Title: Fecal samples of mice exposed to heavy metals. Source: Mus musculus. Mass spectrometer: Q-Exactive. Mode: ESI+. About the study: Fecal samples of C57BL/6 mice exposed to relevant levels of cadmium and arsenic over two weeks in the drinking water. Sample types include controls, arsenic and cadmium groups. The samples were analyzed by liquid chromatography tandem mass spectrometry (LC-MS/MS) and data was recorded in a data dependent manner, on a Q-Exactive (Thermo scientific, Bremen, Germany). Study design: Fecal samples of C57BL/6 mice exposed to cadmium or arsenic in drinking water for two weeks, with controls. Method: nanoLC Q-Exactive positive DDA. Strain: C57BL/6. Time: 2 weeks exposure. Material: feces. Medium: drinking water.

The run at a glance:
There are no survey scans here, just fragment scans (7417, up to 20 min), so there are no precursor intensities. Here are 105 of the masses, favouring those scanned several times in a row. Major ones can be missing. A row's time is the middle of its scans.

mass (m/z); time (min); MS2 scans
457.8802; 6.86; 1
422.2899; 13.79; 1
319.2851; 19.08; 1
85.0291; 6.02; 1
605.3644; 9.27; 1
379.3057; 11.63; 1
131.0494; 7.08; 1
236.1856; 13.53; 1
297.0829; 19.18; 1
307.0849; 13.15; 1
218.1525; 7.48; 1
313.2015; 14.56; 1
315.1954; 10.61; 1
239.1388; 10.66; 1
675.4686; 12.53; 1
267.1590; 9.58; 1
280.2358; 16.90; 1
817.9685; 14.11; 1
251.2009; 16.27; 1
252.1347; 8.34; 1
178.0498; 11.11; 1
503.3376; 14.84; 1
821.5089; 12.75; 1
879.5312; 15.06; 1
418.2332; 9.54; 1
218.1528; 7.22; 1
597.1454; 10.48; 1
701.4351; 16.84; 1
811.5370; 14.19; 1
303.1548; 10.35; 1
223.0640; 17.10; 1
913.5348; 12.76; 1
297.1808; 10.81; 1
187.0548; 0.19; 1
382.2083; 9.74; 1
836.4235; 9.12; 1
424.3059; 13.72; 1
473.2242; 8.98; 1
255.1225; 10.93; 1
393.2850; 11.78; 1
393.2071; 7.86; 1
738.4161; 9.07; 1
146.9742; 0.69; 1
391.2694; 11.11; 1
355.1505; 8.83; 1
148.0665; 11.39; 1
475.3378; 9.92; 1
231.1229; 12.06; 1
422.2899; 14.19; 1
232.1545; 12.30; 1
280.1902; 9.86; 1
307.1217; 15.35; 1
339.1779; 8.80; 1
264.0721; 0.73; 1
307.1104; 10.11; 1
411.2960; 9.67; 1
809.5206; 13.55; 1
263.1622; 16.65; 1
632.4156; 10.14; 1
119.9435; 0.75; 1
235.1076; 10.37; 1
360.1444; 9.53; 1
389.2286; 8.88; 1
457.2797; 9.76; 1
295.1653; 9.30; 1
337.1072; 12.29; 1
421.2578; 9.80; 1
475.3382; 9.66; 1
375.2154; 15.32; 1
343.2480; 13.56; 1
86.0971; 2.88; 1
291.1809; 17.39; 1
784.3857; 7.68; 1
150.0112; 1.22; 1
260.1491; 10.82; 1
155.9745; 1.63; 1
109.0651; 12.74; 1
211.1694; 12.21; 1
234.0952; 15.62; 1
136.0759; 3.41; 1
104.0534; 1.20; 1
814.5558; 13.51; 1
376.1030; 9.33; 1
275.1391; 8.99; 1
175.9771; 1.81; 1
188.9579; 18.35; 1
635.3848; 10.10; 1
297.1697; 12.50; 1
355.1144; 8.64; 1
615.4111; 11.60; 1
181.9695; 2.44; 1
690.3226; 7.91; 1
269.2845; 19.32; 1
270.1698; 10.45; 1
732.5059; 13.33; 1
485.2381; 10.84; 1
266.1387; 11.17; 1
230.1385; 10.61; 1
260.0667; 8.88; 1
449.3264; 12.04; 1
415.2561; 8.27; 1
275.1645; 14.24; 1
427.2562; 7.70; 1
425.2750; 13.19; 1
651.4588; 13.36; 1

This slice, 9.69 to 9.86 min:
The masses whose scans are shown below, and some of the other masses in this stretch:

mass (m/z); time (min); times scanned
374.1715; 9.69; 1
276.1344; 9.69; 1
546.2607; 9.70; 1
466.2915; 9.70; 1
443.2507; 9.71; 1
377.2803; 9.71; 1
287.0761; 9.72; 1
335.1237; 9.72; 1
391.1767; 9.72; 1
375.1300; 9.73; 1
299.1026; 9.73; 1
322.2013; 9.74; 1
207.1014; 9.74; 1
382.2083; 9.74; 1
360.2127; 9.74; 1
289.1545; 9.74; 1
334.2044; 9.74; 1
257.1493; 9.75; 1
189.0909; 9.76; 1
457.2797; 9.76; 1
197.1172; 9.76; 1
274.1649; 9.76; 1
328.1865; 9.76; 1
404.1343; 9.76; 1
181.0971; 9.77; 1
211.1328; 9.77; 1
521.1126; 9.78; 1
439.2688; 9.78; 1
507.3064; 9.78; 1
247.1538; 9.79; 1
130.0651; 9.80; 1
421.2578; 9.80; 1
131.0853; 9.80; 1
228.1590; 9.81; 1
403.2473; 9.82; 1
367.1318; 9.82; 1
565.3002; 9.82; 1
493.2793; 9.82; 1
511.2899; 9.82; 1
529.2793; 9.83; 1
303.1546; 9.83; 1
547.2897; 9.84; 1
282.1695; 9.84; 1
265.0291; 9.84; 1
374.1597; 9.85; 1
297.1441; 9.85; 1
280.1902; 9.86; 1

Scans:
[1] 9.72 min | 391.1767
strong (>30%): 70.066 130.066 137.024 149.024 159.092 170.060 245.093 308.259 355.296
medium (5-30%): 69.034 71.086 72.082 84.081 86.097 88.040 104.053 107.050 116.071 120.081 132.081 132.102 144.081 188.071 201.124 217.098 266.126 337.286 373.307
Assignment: Tentatively H-trp-trp-oh, NC(Cc1c[nH]c2ccccc12)C(=O)NC(Cc1c[nH]c2ccccc12)C(=O)O or a related isomer (C22H22N4O3, [M+H]+).
Chance of each structure for C22H22N4O3 [M+H]+:
- H-trp-trp-oh, NC(Cc1c[nH]c2ccccc12)C(=O)NC(Cc1c[nH]c2ccccc12)C(=O)O: 0.40
- other: 0.60

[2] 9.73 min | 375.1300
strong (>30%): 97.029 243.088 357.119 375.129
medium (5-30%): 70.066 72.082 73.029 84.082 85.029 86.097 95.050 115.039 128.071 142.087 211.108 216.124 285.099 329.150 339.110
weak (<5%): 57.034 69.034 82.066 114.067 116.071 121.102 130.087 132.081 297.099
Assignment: Neutral losses: H2O to 357.119, 2 H2O to 339.110, C5H8O4 to 243.088. C17H19N4O6+; most likely C17H18N4O6 as [M+H]+. No structure assigned.

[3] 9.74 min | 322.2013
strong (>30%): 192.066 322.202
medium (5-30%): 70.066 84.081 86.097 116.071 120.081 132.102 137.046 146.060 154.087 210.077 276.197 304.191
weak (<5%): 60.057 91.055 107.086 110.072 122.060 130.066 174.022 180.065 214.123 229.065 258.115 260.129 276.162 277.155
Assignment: C18H28NO4+; most likely C18H27NO4 as [M+H]+. No structure assigned.

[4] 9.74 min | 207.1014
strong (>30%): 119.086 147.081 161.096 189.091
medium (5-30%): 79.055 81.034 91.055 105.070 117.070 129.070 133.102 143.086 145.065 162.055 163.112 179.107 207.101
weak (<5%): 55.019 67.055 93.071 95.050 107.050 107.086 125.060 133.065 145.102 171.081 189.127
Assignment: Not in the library, but it fragments like Terrecyclic Acid (C=C1C(=O)CC2C3CCC(C(=O)O)C12CC3(C)C) offset by -42.0470 = -C3H6. (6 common, 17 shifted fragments) Likely C12H14O3, observed as [M+H]+. Treat the relationship as a lead only.

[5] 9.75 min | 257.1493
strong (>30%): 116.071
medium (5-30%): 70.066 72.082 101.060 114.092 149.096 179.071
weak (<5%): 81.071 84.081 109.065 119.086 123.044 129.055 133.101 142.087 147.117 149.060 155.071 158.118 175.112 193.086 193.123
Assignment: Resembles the [M+H]+ spectrum of Leucylproline (CC(C)CC(N)C(=O)N1CCCC1C(=O)O, m/z 229.1547); the precursor differs by +CO. (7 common, 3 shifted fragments) Formula C12H20N2O4, [M+H]+. Treat the relationship as a lead only.

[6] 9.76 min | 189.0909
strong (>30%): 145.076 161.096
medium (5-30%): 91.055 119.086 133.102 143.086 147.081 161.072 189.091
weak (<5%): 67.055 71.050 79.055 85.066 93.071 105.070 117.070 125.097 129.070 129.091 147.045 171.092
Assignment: Appears at about the same time as scan 4, and the two masses fit one molecule, C12H14O3, as [M+H]+ there and [M+H-H2O]+ here. So this ion is probably C12H13O2+.

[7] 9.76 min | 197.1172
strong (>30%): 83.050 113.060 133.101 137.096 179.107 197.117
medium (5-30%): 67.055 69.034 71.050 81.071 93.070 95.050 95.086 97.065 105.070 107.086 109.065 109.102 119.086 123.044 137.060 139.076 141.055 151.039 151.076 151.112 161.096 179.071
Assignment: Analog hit: 3-hydroxy-4-decenoic acid | CCCCCC=CC(O)CC(=O)O | [M+H-H2O]+ | delta +27.9949 | +CO. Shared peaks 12, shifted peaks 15. That gives C11H17O3+. The link is tentative.

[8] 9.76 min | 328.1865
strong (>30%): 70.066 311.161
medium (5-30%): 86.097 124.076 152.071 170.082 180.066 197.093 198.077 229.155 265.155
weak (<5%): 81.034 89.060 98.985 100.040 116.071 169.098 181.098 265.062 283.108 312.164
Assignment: The ion is C15H26N3O5+.

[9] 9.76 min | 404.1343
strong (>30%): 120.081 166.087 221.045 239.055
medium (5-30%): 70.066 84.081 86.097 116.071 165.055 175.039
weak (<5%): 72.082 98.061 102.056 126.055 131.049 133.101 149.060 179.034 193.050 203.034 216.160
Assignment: C20H22NO8+; most likely C20H21NO8 as [M+H]+. No structure assigned.

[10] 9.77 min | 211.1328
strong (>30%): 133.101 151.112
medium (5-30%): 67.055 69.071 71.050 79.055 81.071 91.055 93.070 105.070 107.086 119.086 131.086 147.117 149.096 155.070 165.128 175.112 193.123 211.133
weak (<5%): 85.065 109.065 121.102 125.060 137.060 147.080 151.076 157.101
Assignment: Jasmonic acid, C12H18O3, [M+H]+, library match (level 2). SMILES CCC=CCC1C(=O)CCC1CC(=O)O

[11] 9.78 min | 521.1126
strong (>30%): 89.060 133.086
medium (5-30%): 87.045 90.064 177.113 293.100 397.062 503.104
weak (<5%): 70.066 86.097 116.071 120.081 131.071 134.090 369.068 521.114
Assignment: Neutral losses: H2O to 503.104. Small ions: 89.060 C4H9O2+, 87.045 C4H7O2+. Tentative formulas, best first: C15H25N2O18+, score 0.12. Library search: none.

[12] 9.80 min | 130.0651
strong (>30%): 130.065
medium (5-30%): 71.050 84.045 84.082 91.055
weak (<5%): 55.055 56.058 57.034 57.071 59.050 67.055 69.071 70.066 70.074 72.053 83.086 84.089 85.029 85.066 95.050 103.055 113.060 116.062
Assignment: Neutral losses: HCN to 103.055. Ion formula probably C9H8N+.

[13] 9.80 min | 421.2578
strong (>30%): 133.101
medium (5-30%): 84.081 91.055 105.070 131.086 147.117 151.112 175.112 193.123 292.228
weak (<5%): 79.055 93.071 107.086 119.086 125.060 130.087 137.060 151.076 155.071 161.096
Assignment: Ion formula probably C24H37O6+.

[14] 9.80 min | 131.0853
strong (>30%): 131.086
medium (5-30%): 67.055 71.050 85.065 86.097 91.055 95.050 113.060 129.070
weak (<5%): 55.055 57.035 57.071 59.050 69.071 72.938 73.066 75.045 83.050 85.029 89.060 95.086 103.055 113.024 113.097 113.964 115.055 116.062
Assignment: Small ions: 129.070 C10H9+, 91.055 C7H7+, 69.071 C5H9+, 67.055 C5H7+, 57.071 C4H9+. No formula scored well. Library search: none.

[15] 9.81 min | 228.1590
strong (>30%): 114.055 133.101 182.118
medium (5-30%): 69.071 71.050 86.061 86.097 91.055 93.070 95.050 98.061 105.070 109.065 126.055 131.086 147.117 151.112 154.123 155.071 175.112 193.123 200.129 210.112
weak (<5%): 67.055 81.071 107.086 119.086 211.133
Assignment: The ion is C12H22NO3+.

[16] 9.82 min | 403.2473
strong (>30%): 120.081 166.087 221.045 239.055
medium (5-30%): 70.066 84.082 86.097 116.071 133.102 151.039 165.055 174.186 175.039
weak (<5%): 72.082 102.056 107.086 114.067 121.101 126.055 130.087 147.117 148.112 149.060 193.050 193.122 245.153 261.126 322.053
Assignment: Small ions: 133.102 C10H13+, 120.081 C8H10N+, 116.071 C5H10NO2+, 86.097 C5H12N+, 84.082 C5H10N+. No formula scored well. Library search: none.

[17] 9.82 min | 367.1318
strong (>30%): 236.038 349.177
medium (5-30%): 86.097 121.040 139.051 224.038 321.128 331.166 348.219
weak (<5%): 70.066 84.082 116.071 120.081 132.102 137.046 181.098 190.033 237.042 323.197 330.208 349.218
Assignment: Neutral losses: CH2O2 to 321.128. Small ions: 139.051 C6H7N2O2+, 86.097 C5H12N+. No formula scored well. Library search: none.

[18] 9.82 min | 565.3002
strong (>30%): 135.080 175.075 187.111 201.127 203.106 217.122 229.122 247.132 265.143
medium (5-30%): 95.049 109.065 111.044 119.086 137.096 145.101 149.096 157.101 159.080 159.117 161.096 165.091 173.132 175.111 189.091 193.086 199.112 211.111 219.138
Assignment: Ion formula probably C30H45O10+.

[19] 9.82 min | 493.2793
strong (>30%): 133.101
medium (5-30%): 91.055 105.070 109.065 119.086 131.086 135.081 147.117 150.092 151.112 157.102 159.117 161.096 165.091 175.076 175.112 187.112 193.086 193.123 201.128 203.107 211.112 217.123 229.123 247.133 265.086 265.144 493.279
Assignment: Ion formula probably C27H41O8+.

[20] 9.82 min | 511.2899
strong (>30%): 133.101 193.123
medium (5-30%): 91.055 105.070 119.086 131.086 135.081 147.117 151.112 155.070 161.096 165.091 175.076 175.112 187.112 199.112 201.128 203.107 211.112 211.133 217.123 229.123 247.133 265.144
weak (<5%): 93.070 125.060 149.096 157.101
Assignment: C26H40N4NaO5+; most likely C26H40N4O5 as [M+Na]+. No structure assigned. This ion alone may not settle the call.

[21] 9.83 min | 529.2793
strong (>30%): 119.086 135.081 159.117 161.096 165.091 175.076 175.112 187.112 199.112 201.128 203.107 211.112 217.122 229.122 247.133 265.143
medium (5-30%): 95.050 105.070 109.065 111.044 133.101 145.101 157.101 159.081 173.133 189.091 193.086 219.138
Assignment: Ion formula probably C30H41O8+.

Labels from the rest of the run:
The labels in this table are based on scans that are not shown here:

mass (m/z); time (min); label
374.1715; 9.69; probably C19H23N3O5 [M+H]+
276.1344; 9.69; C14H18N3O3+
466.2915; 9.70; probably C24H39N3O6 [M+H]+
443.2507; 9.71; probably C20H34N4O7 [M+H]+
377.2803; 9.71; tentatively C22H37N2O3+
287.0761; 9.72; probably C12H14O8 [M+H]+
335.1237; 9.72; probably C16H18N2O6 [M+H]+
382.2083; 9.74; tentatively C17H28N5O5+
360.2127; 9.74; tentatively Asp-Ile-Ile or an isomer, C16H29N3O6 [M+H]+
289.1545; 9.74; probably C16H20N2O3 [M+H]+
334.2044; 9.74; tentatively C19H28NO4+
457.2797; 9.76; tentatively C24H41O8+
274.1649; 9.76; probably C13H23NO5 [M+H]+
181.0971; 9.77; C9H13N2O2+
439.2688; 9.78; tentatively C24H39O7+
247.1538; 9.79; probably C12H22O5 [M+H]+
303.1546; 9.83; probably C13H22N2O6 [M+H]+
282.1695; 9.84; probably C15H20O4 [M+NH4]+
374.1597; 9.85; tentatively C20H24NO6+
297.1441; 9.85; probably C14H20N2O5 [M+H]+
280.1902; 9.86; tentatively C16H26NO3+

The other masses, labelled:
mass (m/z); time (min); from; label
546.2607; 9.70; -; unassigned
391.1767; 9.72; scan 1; tentatively H-trp-trp-oh or an isomer, C22H22N4O3 [M+H]+
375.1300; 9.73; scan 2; probably C17H18N4O6 [M+H]+
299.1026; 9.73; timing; probably [M+H-2H2O]+ of the molecule that gives 335.1237 (C16H18N2O6)
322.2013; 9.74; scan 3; probably C18H27NO4 [M+H]+
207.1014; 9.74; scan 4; probably C12H14O3 [M+H]+
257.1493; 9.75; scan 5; probably C12H20N2O4 [M+H]+
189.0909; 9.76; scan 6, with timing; probably [M+H-H2O]+ of the molecule that gives 207.1014 (C12H14O3)
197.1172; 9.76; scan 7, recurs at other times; C11H17O3+ (perhaps background, or a peak's tail)
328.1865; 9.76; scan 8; C15H26N3O5+
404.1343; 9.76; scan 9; probably C20H21NO8 [M+H]+
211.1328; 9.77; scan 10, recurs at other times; putatively Jasmonic acid, C12H18O3 [M+H]+ (perhaps background, or a peak's tail)
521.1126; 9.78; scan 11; unassigned
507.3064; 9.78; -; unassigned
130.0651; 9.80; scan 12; tentatively C9H8N+
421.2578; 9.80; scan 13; tentatively C24H37O6+
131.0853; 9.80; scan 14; unassigned
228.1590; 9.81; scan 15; C12H22NO3+
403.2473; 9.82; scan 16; unassigned
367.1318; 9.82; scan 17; unassigned
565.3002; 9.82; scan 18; tentatively C30H45O10+
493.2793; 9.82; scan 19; tentatively C27H41O8+
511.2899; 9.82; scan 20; probably C26H40N4O5 [M+Na]+
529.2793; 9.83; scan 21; tentatively C30H41O8+
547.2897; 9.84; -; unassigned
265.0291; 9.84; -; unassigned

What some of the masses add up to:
- At 9.72 min, 2 masses probably come from one molecule, C16H18N2O6: 335.1237 [M+H]+ and 299.1026 [M+H-2H2O]+.
- At 9.74 min, 2 masses probably come from one molecule, C12H14O3: 207.1014 [M+H]+ and 189.0909 [M+H-H2O]+.